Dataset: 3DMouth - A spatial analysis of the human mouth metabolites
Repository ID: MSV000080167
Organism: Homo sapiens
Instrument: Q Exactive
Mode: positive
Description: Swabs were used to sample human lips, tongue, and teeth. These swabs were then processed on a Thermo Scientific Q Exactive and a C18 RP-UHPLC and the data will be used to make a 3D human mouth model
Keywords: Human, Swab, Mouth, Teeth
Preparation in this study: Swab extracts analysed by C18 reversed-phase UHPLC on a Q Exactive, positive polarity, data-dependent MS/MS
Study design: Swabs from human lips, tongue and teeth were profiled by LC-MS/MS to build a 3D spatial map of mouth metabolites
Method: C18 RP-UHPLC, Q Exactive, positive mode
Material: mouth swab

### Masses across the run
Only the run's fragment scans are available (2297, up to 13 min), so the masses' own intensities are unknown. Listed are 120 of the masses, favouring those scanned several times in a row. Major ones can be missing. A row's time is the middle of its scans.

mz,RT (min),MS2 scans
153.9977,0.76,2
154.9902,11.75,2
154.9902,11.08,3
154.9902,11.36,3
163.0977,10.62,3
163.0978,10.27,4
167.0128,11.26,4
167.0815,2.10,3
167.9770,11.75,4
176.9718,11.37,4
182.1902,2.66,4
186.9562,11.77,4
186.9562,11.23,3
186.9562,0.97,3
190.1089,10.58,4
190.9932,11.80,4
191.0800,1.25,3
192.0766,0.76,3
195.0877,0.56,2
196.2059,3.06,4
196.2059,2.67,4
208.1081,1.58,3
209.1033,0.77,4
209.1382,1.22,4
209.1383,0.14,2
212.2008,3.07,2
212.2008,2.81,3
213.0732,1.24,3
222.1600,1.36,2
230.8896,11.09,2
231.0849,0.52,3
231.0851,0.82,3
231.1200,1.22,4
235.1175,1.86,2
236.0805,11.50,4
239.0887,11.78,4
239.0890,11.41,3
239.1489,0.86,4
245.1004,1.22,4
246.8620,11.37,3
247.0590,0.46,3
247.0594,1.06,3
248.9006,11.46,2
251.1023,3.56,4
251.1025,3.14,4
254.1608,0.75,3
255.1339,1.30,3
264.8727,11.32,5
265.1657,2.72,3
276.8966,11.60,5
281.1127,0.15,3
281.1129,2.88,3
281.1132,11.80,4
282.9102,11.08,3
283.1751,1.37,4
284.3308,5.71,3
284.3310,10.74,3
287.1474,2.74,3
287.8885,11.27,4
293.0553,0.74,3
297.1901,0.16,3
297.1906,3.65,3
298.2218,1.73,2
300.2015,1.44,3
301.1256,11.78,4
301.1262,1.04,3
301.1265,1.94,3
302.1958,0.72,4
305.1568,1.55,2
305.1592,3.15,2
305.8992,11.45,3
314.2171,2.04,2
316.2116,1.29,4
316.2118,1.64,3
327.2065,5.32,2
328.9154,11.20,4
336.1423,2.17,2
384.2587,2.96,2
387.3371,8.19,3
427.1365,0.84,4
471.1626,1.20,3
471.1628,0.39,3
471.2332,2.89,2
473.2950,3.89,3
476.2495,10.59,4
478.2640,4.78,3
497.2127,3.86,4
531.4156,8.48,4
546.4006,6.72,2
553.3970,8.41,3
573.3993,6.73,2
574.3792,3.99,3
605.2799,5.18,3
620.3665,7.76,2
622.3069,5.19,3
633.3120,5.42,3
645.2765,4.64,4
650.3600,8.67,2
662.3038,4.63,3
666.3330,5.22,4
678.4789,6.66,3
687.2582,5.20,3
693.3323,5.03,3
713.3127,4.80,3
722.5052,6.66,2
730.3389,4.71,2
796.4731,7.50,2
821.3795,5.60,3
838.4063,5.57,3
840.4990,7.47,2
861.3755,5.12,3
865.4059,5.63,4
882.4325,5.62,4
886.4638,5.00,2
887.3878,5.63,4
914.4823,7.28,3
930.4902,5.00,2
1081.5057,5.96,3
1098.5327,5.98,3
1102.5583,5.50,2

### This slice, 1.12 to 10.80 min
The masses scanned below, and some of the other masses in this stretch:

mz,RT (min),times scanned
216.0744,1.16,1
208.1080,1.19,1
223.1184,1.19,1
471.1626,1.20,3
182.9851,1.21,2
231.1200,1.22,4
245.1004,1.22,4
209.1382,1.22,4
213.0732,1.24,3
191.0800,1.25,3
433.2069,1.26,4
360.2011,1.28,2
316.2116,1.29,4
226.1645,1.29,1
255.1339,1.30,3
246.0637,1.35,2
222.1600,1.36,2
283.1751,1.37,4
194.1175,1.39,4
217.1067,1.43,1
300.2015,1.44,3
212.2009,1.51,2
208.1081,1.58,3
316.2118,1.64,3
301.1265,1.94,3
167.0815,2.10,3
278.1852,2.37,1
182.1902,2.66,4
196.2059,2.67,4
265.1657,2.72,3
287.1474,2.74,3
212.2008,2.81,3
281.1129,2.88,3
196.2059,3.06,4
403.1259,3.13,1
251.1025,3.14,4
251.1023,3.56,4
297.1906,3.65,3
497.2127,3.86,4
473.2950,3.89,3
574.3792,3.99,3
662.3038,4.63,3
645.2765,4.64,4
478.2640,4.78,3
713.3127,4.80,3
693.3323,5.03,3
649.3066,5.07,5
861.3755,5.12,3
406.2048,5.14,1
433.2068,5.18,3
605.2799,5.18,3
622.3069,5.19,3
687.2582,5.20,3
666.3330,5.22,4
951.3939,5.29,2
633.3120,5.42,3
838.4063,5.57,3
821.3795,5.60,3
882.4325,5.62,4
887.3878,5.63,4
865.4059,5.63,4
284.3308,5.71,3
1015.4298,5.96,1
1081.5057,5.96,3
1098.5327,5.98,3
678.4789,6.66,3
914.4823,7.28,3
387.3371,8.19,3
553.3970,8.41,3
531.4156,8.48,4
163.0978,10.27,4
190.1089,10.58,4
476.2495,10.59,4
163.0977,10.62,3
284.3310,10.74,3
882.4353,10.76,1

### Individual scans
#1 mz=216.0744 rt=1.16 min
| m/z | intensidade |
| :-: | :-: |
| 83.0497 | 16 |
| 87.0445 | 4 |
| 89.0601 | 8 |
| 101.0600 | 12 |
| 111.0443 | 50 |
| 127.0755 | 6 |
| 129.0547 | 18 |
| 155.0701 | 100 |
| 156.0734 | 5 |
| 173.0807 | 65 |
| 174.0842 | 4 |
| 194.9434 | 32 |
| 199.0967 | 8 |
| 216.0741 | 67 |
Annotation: The ion is C9H11N3NaO2+. Another ion of the same compound would help confirm this.

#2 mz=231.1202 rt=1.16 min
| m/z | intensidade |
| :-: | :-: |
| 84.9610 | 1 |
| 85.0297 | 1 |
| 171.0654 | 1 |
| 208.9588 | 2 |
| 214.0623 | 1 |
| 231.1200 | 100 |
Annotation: Tentative composition C9H20NaO5+. This scan alone may not settle the call.

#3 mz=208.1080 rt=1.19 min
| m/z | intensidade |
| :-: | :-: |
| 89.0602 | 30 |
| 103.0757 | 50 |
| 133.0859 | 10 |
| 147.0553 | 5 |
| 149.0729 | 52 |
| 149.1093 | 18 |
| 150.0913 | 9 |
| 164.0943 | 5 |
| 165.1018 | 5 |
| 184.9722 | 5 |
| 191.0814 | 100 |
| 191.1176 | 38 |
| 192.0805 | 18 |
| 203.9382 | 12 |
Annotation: Tentative composition C10H14N3O2+. Confidence 0.89.
Peak formulas, by exact mass:
  103.0757: C5H11O2+
  147.0553: C8H7N2O+
  150.0913: C9H12NO+
  165.1018: C9H13N2O+
  191.0814: C10H11N2O2+

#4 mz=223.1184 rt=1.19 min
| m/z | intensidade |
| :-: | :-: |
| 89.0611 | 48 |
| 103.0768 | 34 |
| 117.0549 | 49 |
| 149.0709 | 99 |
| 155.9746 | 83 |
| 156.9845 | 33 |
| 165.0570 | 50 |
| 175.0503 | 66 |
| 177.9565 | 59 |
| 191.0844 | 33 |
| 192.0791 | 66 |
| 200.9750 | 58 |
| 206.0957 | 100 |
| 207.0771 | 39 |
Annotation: The ion is C9H19O6+. This scan alone may not settle the call. Some main peaks are unassigned, so the spectrum may be mixed.

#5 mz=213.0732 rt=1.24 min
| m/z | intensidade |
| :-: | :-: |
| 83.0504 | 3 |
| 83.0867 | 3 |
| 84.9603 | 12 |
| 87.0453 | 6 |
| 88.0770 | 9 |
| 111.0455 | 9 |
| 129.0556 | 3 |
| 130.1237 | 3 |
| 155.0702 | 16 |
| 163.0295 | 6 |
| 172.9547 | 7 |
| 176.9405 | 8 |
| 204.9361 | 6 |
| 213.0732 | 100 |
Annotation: Tentative composition C8H14NaO5+. This scan alone may not settle the call.

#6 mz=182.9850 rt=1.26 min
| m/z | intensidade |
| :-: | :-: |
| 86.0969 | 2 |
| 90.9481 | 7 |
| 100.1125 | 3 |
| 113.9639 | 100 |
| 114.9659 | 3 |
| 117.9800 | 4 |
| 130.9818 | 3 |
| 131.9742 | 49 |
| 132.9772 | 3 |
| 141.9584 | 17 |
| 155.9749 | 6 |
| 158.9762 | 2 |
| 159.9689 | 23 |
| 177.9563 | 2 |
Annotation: Likely inorganic or metal-containing ion. Confidence 0.80.

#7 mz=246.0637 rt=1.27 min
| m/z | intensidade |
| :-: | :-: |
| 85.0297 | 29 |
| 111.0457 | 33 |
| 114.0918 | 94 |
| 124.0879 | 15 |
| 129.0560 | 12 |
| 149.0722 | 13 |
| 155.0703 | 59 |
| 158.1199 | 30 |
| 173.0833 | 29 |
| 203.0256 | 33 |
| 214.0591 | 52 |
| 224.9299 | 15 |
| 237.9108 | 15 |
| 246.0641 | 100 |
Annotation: Tentative composition C10H13KN3O2+. Another ion of the same compound would help confirm this. Confidence 0.53.
Peak formulas, by exact mass:
  85.0297: C4H5O2+
  114.0918: C6H12NO+
  124.0879: C6H10N3+
  149.0722: C8H9N2O+
  246.0641: C10H13KN3O2+ precursor

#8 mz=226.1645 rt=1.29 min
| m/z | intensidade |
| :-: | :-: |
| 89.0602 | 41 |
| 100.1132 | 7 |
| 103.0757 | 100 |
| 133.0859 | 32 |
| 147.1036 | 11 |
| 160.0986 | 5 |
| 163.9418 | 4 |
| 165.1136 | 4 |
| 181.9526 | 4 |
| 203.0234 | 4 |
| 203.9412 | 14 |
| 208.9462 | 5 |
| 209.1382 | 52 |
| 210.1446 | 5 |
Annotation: Likely COCCOCCOCCOCCO (C9H20O5, [M+NH4]+). Confidence 0.81. Likely class: Organooxygen compounds.
Peak formulas, by exact mass:
  89.0602: C4H9O2+
  103.0757: C5H11O2+ from *CCOCCOC
  165.1136: C7H17O4+
  209.1382: C9H21O5+
Chance of each structure for C9H20O5 [M+NH4]+:
  COCCOCCOCCOCCO (0.81)
  not listed (0.19)

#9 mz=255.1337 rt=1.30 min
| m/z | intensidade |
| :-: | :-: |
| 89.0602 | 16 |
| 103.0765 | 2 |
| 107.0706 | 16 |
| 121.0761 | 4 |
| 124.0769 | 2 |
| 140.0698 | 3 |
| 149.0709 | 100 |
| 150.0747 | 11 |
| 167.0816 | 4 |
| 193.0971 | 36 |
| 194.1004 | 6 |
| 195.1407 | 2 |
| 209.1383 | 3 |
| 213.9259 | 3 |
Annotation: Tentatively Cc1ccc(NC(=O)OCCOCCO)cc1N or a related isomer (C12H18N2O4, [M+H]+). Confidence 0.51. Likely class: Benzene and substituted derivatives.
Peak formulas, by exact mass:
  89.0602: C4H9O2+
  107.0706: C4H11O3+
  149.0709: C8H9N2O+
  167.0816: C8H11N2O2+
  193.0971: C10H13N2O2+
Chance of each structure for C12H18N2O4 [M+H]+:
  Cc1ccc(NC(=O)OCCOCCO)cc1N (0.39)
  Cc1ccc(N)cc1NC(=O)OCCOCCO (0.21)
  Cc1c(N)cccc1NC(=O)OCCOCCO (0.15)
  not listed (0.25)

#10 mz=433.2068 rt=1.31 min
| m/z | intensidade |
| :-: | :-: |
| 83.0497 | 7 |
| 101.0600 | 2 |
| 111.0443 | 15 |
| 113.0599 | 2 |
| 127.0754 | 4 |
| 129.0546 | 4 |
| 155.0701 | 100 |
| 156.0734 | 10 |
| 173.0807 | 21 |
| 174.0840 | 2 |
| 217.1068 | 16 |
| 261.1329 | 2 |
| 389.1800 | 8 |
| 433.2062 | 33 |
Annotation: Tentatively 1,4,7,14,17,20-hexaoxacyclohexacosane-8,13,21,26-tetrone, O=C1CCCCC(=O)OCCOCCOC(=O)CCCCC(=O)OCCOCCO1 (C20H32O10, [M+H]+). Confidence 0.67.
Peak formulas, by exact mass:
  83.0497: C5H7O+
  111.0443: C6H7O2+
  127.0754: C7H11O2+
  129.0546: C6H9O3+
  173.0807: C8H13O4+
  217.1068: C10H17O5+
  389.1800: C18H29O9+
  433.2062: C20H33O10+ precursor
Chance of each structure for C20H32O10 [M+H]+:
  1,4,7,14,17,20-hexaoxacyclohexacosane-8,13,21,26-tetrone, O=C1CCCCC(=O)OCCOCCOC(=O)CCCCC(=O)OCCOCCO1 (0.67)
  not listed (0.33)

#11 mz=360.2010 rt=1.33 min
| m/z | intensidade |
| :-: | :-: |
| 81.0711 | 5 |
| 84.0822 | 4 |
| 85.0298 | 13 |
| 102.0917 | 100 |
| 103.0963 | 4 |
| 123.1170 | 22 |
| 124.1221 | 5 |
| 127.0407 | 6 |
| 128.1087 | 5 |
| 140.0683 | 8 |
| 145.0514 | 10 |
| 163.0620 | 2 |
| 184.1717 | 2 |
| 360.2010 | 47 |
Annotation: C17H30NO7+; most likely C17H29NO7 as [M+H]+. No structure assigned. This scan alone may not settle the call. Confidence 0.85.
Peak formulas, by exact mass:
  81.0711: C6H9+
  102.0917: C5H12NO+
  123.1170: C9H15+
  145.0514: C9H7NO+•
  360.2010: C17H30NO7+ precursor
Chance of each structure for C17H29NO7 [M+H]+:
  CC1(C)CC(OC(=O)CC(CC(=O)O)C(=O)O)CC(C)(C)N1CCO (in silico) (0.11)
  not listed (0.89)

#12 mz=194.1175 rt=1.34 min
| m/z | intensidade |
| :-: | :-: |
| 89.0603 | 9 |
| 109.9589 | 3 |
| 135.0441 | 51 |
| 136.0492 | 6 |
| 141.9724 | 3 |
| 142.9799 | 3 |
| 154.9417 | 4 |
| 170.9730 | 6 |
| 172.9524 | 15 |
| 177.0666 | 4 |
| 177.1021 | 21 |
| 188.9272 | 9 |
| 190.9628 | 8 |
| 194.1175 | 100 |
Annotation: The ion is C11H16NO2+.

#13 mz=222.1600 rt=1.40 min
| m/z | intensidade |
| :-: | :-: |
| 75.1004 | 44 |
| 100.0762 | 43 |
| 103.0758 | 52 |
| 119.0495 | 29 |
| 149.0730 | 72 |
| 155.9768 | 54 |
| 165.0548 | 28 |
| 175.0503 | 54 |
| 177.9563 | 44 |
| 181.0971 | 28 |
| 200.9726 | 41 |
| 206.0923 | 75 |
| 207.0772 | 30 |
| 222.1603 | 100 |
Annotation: C12H20N3O+; most likely C12H19N3O as [M+H]+. No structure assigned. Some main peaks are unassigned, so the spectrum may be mixed.

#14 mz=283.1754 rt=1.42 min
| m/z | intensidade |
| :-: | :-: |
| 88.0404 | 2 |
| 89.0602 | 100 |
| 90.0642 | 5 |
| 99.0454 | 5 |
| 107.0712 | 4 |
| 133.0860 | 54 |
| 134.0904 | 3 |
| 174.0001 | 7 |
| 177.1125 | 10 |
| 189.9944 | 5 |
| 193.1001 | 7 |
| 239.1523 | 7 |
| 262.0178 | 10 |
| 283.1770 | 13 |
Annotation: Likely Hexaethylene glycol, OCCOCCOCCOCCOCCOCCO (C12H26O7, [M+H]+). Confidence 0.81. Likely class: Organooxygen compounds.
Peak formulas, by exact mass:
  89.0602: C4H9O2+ from *CCOCCO
  177.1125: C8H17O4+ from *CCOCCOCCOCCO
  283.1770: C12H27O7+ precursor
Chance of each structure for C12H26O7 [M+H]+:
  Hexaethylene glycol, OCCOCCOCCOCCOCCOCCO (0.81)
  not listed (0.19)

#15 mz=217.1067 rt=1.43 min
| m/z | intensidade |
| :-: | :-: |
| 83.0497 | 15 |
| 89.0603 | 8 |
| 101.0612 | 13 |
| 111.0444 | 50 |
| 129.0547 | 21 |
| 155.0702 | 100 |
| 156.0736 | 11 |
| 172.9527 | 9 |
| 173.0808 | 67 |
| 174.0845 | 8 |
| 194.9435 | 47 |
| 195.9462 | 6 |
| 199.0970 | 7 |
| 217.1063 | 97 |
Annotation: Tentatively Lactone G (AA-DEG), O=C1CCCCC(=O)OCCOCCO1 (C10H16O5, [M+H]+). This scan alone may not settle the call. Confidence 0.57.
Peak formulas, by exact mass:
  83.0497: C5H7O+
  89.0603: C4H9O2+
  111.0444: C6H7O2+
  129.0547: C6H9O3+
  173.0808: C8H13O4+
  199.0970: C10H15O4+
  217.1063: C10H17O5+ precursor
Chance of each structure for C10H16O5 [M+H]+:
  Lactone G (AA-DEG), O=C1CCCCC(=O)OCCOCCO1 (0.57)
  not listed (0.43)

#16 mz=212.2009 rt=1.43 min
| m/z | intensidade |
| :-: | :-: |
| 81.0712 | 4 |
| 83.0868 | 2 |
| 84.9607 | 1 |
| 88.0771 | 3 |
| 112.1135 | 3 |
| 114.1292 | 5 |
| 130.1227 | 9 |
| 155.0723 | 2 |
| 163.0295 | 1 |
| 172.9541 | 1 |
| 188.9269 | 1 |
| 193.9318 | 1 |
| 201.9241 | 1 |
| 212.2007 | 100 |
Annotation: The ion is C13H26NO+. This scan alone may not settle the call.

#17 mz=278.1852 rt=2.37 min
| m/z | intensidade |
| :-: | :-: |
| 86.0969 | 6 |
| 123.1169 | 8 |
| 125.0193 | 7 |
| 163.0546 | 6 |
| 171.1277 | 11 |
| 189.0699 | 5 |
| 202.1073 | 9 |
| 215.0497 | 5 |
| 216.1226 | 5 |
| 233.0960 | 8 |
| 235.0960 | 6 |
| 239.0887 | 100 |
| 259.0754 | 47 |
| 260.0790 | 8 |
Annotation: Low-mass fragments fit 123.1169 C9H15+, 86.0969 C5H12N+. No formula scored well. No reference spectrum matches.

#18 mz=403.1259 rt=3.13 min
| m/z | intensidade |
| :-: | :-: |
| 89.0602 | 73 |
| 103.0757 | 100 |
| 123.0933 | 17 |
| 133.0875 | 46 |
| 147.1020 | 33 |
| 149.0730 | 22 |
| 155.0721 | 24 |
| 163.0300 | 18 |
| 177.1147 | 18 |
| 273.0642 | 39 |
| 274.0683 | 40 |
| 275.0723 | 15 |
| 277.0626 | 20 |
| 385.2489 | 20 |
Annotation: Low-mass fragments fit 89.0602 C4H9O2+. No formula scored well. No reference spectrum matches.

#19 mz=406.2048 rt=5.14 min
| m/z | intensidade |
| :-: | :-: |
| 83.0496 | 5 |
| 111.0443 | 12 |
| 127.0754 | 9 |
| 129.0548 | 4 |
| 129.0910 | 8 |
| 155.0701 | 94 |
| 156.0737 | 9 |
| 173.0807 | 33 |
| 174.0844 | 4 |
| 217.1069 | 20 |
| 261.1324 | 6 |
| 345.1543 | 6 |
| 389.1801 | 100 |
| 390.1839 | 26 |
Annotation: Tentatively 1,4,7,14,17-pentaoxacyclotricosane-8,13,18,23-tetrone, O=C1CCCCC(=O)OCCOC(=O)CCCCC(=O)OCCOCCO1 or a related isomer (C18H28O9, [M+NH4]+). Confidence 0.53. Likely class: Carboxylic acids and derivatives.
Peak formulas, by exact mass:
  83.0496: C5H7O+
  111.0443: C6H7O2+
  127.0754: C7H11O2+
  129.0910: C7H13O2+
  173.0807: C8H13O4+
  217.1069: C10H17O5+
  261.1324: C12H21O6+
  345.1543: C16H25O8+
  389.1801: C18H29O9+
Chance of each structure for C18H28O9 [M+NH4]+:
  1,4,7,14,17-pentaoxacyclotricosane-8,13,18,23-tetrone, O=C1CCCCC(=O)OCCOC(=O)CCCCC(=O)OCCOCCO1 (0.38)
  not listed (0.62)

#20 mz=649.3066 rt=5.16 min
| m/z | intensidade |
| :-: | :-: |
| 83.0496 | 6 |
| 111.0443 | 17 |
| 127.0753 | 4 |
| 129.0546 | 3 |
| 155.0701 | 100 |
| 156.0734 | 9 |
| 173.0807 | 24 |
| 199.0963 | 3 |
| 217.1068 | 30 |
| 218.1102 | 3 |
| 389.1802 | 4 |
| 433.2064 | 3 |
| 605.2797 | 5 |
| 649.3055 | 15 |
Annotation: Tentative composition C30H49O15+. Confidence 0.66.
Peak formulas, by exact mass:
  83.0496: C5H7O+
  111.0443: C6H7O2+
  127.0753: C7H11O2+
  173.0807: C8H13O4+
  217.1068: C10H17O5+
  605.2797: C28H45O14+
  649.3055: C30H49O15+ precursor
Chance of each structure for C30H48O15 [M+H]+:
  O=C1CCCCC(=O)OCCOCCOC(=O)CCCCC(=O)OCCOCCOC(=O)CCCCC(=O)OCCOCCO1 (in silico) (0.22)
  not listed (0.78)

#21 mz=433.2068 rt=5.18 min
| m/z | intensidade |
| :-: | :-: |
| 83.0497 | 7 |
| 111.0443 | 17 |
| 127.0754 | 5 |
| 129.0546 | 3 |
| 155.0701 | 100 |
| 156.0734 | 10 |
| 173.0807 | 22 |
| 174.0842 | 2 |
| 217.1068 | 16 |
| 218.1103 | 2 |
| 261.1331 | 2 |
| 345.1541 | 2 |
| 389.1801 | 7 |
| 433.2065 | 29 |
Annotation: Tentatively 1,4,7,14,17,20-hexaoxacyclohexacosane-8,13,21,26-tetrone, O=C1CCCCC(=O)OCCOCCOC(=O)CCCCC(=O)OCCOCCO1 (C20H32O10, [M+H]+). Confidence 0.67. Likely class: Carboxylic acids and derivatives.
Peak formulas, by exact mass:
  83.0497: C5H7O+
  111.0443: C6H7O2+
  127.0754: C7H11O2+
  173.0807: C8H13O4+
  217.1068: C10H17O5+
  389.1801: C18H29O9+
  433.2065: C20H33O10+ precursor
Chance of each structure for C20H32O10 [M+H]+:
  1,4,7,14,17,20-hexaoxacyclohexacosane-8,13,21,26-tetrone, O=C1CCCCC(=O)OCCOCCOC(=O)CCCCC(=O)OCCOCCO1 (0.67)
  not listed (0.33)

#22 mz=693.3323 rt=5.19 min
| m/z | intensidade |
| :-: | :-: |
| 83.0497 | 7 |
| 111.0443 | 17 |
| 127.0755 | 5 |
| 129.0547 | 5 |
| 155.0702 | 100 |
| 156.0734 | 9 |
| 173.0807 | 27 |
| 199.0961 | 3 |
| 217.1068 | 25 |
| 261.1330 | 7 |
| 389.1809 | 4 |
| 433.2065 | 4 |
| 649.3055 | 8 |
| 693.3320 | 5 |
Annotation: C32H53O16+; most likely C32H52O16 as [M+H]+. No structure assigned. Confidence 0.77.
Peak formulas, by exact mass:
  83.0497: C5H7O+
  111.0443: C6H7O2+
  127.0755: C7H11O2+
  129.0547: C6H9O3+
  173.0807: C8H13O4+
  217.1068: C10H17O5+
  261.1330: C12H21O6+
  389.1809: C18H29O9+
  649.3055: C30H49O15+
  693.3320: C32H53O16+ precursor

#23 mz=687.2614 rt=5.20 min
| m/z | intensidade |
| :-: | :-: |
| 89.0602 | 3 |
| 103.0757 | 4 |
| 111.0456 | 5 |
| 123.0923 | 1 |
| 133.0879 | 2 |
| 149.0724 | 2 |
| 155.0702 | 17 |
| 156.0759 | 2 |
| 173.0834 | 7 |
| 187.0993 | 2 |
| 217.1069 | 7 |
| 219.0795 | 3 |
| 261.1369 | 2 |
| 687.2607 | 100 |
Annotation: C30H48KO15+; most likely C30H48O15 as [M+K]+. No structure assigned. Another ion of the same compound would help confirm this. Confidence 0.85.
Peak formulas, by exact mass:
  89.0602: C4H9O2+
  103.0757: C5H11O2+
  149.0724: C8H14K+
  217.1069: C10H17O5+
  687.2607: C30H48KO15+ precursor

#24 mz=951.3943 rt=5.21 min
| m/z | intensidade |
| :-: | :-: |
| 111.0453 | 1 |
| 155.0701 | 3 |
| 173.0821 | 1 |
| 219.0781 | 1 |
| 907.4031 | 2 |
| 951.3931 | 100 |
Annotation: Losses from the precursor: CO2 to 907.4031. Low-mass fragments fit 111.0453 C6H7O2+. No formula scored well. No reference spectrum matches.

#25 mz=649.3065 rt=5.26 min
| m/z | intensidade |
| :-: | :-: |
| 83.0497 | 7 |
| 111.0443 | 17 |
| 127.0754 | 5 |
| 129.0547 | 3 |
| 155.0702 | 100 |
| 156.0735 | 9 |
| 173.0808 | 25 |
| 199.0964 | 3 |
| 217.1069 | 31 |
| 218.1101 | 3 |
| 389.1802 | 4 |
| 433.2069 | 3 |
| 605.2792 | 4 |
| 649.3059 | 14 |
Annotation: Tentative composition C30H49O15+. Confidence 0.66.
Peak formulas, by exact mass:
  83.0497: C5H7O+
  111.0443: C6H7O2+
  127.0754: C7H11O2+
  173.0808: C8H13O4+
  217.1069: C10H17O5+
  649.3059: C30H49O15+ precursor
Chance of each structure for C30H48O15 [M+H]+:
  O=C1CCCCC(=O)OCCOCCOC(=O)CCCCC(=O)OCCOCCOC(=O)CCCCC(=O)OCCOCCO1 (in silico) (0.22)
  not listed (0.78)

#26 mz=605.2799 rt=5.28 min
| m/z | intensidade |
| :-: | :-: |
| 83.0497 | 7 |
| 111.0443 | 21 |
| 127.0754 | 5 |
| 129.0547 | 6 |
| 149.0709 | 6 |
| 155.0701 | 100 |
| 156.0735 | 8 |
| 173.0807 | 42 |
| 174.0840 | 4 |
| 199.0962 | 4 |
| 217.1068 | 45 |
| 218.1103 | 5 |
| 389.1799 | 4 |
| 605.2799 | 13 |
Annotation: C28H45O14+; most likely C28H44O14 as [M+H]+. No structure assigned. Confidence 0.71.
Peak formulas, by exact mass:
  83.0497: C5H7O+
  111.0443: C6H7O2+
  127.0754: C7H11O2+
  129.0547: C6H9O3+
  173.0807: C8H13O4+
  217.1068: C10H17O5+
  389.1799: C18H29O9+
  605.2799: C28H45O14+ precursor

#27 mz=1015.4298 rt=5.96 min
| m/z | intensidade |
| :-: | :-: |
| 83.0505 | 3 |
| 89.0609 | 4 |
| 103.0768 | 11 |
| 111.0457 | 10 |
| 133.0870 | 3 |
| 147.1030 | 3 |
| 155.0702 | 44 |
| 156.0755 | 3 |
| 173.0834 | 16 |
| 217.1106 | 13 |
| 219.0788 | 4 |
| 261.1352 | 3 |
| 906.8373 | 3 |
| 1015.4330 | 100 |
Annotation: Low-mass fragments fit 89.0609 C4H9O2+, 83.0505 C5H7O+. No formula scored well. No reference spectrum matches.

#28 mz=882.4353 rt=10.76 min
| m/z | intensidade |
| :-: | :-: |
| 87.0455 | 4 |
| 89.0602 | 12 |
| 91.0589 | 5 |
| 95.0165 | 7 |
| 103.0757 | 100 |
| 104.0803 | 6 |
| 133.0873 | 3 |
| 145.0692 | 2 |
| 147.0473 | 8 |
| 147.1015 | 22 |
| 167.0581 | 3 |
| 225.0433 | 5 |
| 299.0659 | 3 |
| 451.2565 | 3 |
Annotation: Tentatively 1,4,7,14,17,20-hexaoxacyclohexacosane-8,13,21,26-tetrone, O=C1CCCCC(=O)OCCOCCOC(=O)CCCCC(=O)OCCOCCO1 (C20H32O10, [2M+NH4]+). Confidence 0.60. Likely class: Carboxylic acids and derivatives. Another ion of the same compound would help confirm this.
Peak formulas, by exact mass:
  89.0602: C4H9O2+
  103.0757: C5H11O2+
  147.1015: C7H15O3+

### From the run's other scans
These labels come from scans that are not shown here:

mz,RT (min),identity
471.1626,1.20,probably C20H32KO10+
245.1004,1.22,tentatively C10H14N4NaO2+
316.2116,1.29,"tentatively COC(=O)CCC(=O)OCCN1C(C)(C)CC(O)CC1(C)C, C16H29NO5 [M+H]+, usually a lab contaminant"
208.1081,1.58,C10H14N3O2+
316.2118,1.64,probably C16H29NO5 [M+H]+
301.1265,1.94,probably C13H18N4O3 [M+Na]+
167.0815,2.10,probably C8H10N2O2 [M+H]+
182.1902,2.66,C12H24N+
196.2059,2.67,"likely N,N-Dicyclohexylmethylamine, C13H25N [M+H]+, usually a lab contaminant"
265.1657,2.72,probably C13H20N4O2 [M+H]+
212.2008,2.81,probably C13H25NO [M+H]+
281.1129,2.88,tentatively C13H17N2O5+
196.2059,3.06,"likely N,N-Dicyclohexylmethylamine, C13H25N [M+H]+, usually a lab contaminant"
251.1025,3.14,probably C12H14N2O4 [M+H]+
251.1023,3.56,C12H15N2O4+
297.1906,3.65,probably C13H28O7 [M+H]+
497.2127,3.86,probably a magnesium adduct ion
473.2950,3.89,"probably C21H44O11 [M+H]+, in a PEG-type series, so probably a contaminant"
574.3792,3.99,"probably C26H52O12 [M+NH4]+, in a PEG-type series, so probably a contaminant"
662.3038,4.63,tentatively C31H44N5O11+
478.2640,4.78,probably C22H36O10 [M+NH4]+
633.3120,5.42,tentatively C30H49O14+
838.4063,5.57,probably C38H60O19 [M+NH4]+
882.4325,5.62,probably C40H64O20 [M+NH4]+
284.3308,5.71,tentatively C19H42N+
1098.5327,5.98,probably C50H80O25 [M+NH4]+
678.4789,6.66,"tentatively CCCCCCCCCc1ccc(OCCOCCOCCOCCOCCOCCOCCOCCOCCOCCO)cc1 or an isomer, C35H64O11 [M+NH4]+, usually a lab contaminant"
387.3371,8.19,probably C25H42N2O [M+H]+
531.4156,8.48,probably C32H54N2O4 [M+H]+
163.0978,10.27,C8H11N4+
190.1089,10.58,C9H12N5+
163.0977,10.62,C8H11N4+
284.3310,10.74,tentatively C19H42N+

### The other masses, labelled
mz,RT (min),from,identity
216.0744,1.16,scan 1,probably C9H11N3NaO2+
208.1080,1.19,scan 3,tentatively C10H14N3O2+
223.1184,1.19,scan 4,probably C9H19O6+ (the spectrum may be mixed)
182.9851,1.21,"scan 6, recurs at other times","probably an inorganic or metal-containing ion (perhaps background, or a peak's tail)"
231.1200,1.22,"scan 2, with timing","probably [M+Na]+ of the molecule that gives 226.1645 (likely COCCOCCOCCOCCO), usually a lab contaminant"
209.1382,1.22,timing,"probably [M+H]+ of the molecule that gives 226.1645 (likely COCCOCCOCCOCCO), usually a lab contaminant"
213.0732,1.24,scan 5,tentatively C8H14NaO5+
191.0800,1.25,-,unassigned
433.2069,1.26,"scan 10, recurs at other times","tentatively 1,4,7,14,17,20-hexaoxacyclohexacosane-8,13,21,26-tetrone, C20H32O10 [M+H]+, usually a lab contaminant (perhaps background, or a peak's tail)"
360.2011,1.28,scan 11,probably C17H29NO7 [M+H]+
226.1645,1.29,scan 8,"likely COCCOCCOCCOCCO, C9H20O5 [M+NH4]+, usually a lab contaminant"
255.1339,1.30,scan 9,"tentatively Cc1ccc(NC(=O)OCCOCCO)cc1N or an isomer, C12H18N2O4 [M+H]+"
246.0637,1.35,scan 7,tentatively C10H13KN3O2+
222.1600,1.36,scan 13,probably C12H19N3O [M+H]+ (the spectrum may be mixed)
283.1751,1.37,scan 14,"likely Hexaethylene glycol, C12H26O7 [M+H]+, usually a lab contaminant"
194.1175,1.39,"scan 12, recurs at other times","probably C11H16NO2+ (perhaps background, or a peak's tail)"
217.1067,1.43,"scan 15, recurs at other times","tentatively Lactone G (AA-DEG), C10H16O5 [M+H]+, usually a lab contaminant (perhaps background, or a peak's tail)"
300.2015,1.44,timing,"probably [M+NH4]+ of the molecule that gives 283.1751 (likely Hexaethylene glycol), usually a lab contaminant"
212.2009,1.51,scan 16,probably C13H26NO+
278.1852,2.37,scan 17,unassigned
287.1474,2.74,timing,probably [M+Na]+ of the molecule that gives 265.1657 (C13H20N4O2)
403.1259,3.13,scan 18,unassigned
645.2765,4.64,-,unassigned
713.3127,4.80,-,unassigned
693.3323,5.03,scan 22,probably C32H52O16 [M+H]+
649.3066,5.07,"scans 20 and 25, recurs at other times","tentatively C30H49O15+ (perhaps background, or a peak's tail)"
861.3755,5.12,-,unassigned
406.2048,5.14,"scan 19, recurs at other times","tentatively 1,4,7,14,17-pentaoxacyclotricosane-8,13,18,23-tetrone or an isomer, C18H28O9 [M+NH4]+, usually a lab contaminant (perhaps background, or a peak's tail)"
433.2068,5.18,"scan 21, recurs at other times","tentatively 1,4,7,14,17,20-hexaoxacyclohexacosane-8,13,21,26-tetrone, C20H32O10 [M+H]+, usually a lab contaminant (perhaps background, or a peak's tail)"
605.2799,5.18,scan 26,probably C28H44O14 [M+H]+
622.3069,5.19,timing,probably [M+NH4]+ of the molecule that gives 605.2799 (C28H44O14)
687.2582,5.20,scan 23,probably C30H48O15 [M+K]+
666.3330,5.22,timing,probably [M+NH4]+ of the molecule that gives 687.2582 (C30H48O15)
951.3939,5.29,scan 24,unassigned
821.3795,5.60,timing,probably [M+H]+ of the molecule that gives 838.4063 (C38H60O19)
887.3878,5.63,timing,probably [M+Na]+ of the molecule that gives 882.4325 (C40H64O20)
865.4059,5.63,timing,probably [M+H]+ of the molecule that gives 882.4325 (C40H64O20)
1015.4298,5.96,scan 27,unassigned
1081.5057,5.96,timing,probably [M+H]+ of the molecule that gives 1098.5327 (C50H80O25)
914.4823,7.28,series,"probably an ethoxylated polymer, in a series with steps of C2H4O"
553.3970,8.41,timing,probably [M+Na]+ of the molecule that gives 531.4156 (C32H54N2O4)
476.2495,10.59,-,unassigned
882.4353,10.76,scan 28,"tentatively 1,4,7,14,17,20-hexaoxacyclohexacosane-8,13,21,26-tetrone, C20H32O10 [2M+NH4]+, usually a lab contaminant"

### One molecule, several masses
- At 1.29 min, 3 masses probably come from one molecule, likely COCCOCCOCCOCCO (C9H20O5), usually a lab contaminant: 226.1645 [M+NH4]+, 209.1382 [M+H]+ and 231.1200 [M+Na]+.
- At 1.37 min, 2 masses probably come from one molecule, likely Hexaethylene glycol (C12H26O7), usually a lab contaminant: 283.1751 [M+H]+ and 300.2015 [M+NH4]+.
- At 2.72 min, 2 masses probably come from one molecule, C13H20N4O2: 265.1657 [M+H]+ and 287.1474 [M+Na]+.
- At 5.18 min, 2 masses probably come from one molecule, C28H44O14: 605.2799 [M+H]+ and 622.3069 [M+NH4]+.
- At 5.20 min, 2 masses probably come from one molecule, C30H48O15: 687.2582 [M+K]+ and 666.3330 [M+NH4]+.
- At 5.57 min, 2 masses probably come from one molecule, C38H60O19: 838.4063 [M+NH4]+ and 821.3795 [M+H]+.
- At 5.62 min, 3 masses probably come from one molecule, C40H64O20: 882.4325 [M+NH4]+, 865.4059 [M+H]+ and 887.3878 [M+Na]+.
- At 5.98 min, 2 masses probably come from one molecule, C50H80O25: 1098.5327 [M+NH4]+ and 1081.5057 [M+H]+.
- At 8.48 min, 2 masses probably come from one molecule, C32H54N2O4: 531.4156 [M+H]+ and 553.3970 [M+Na]+.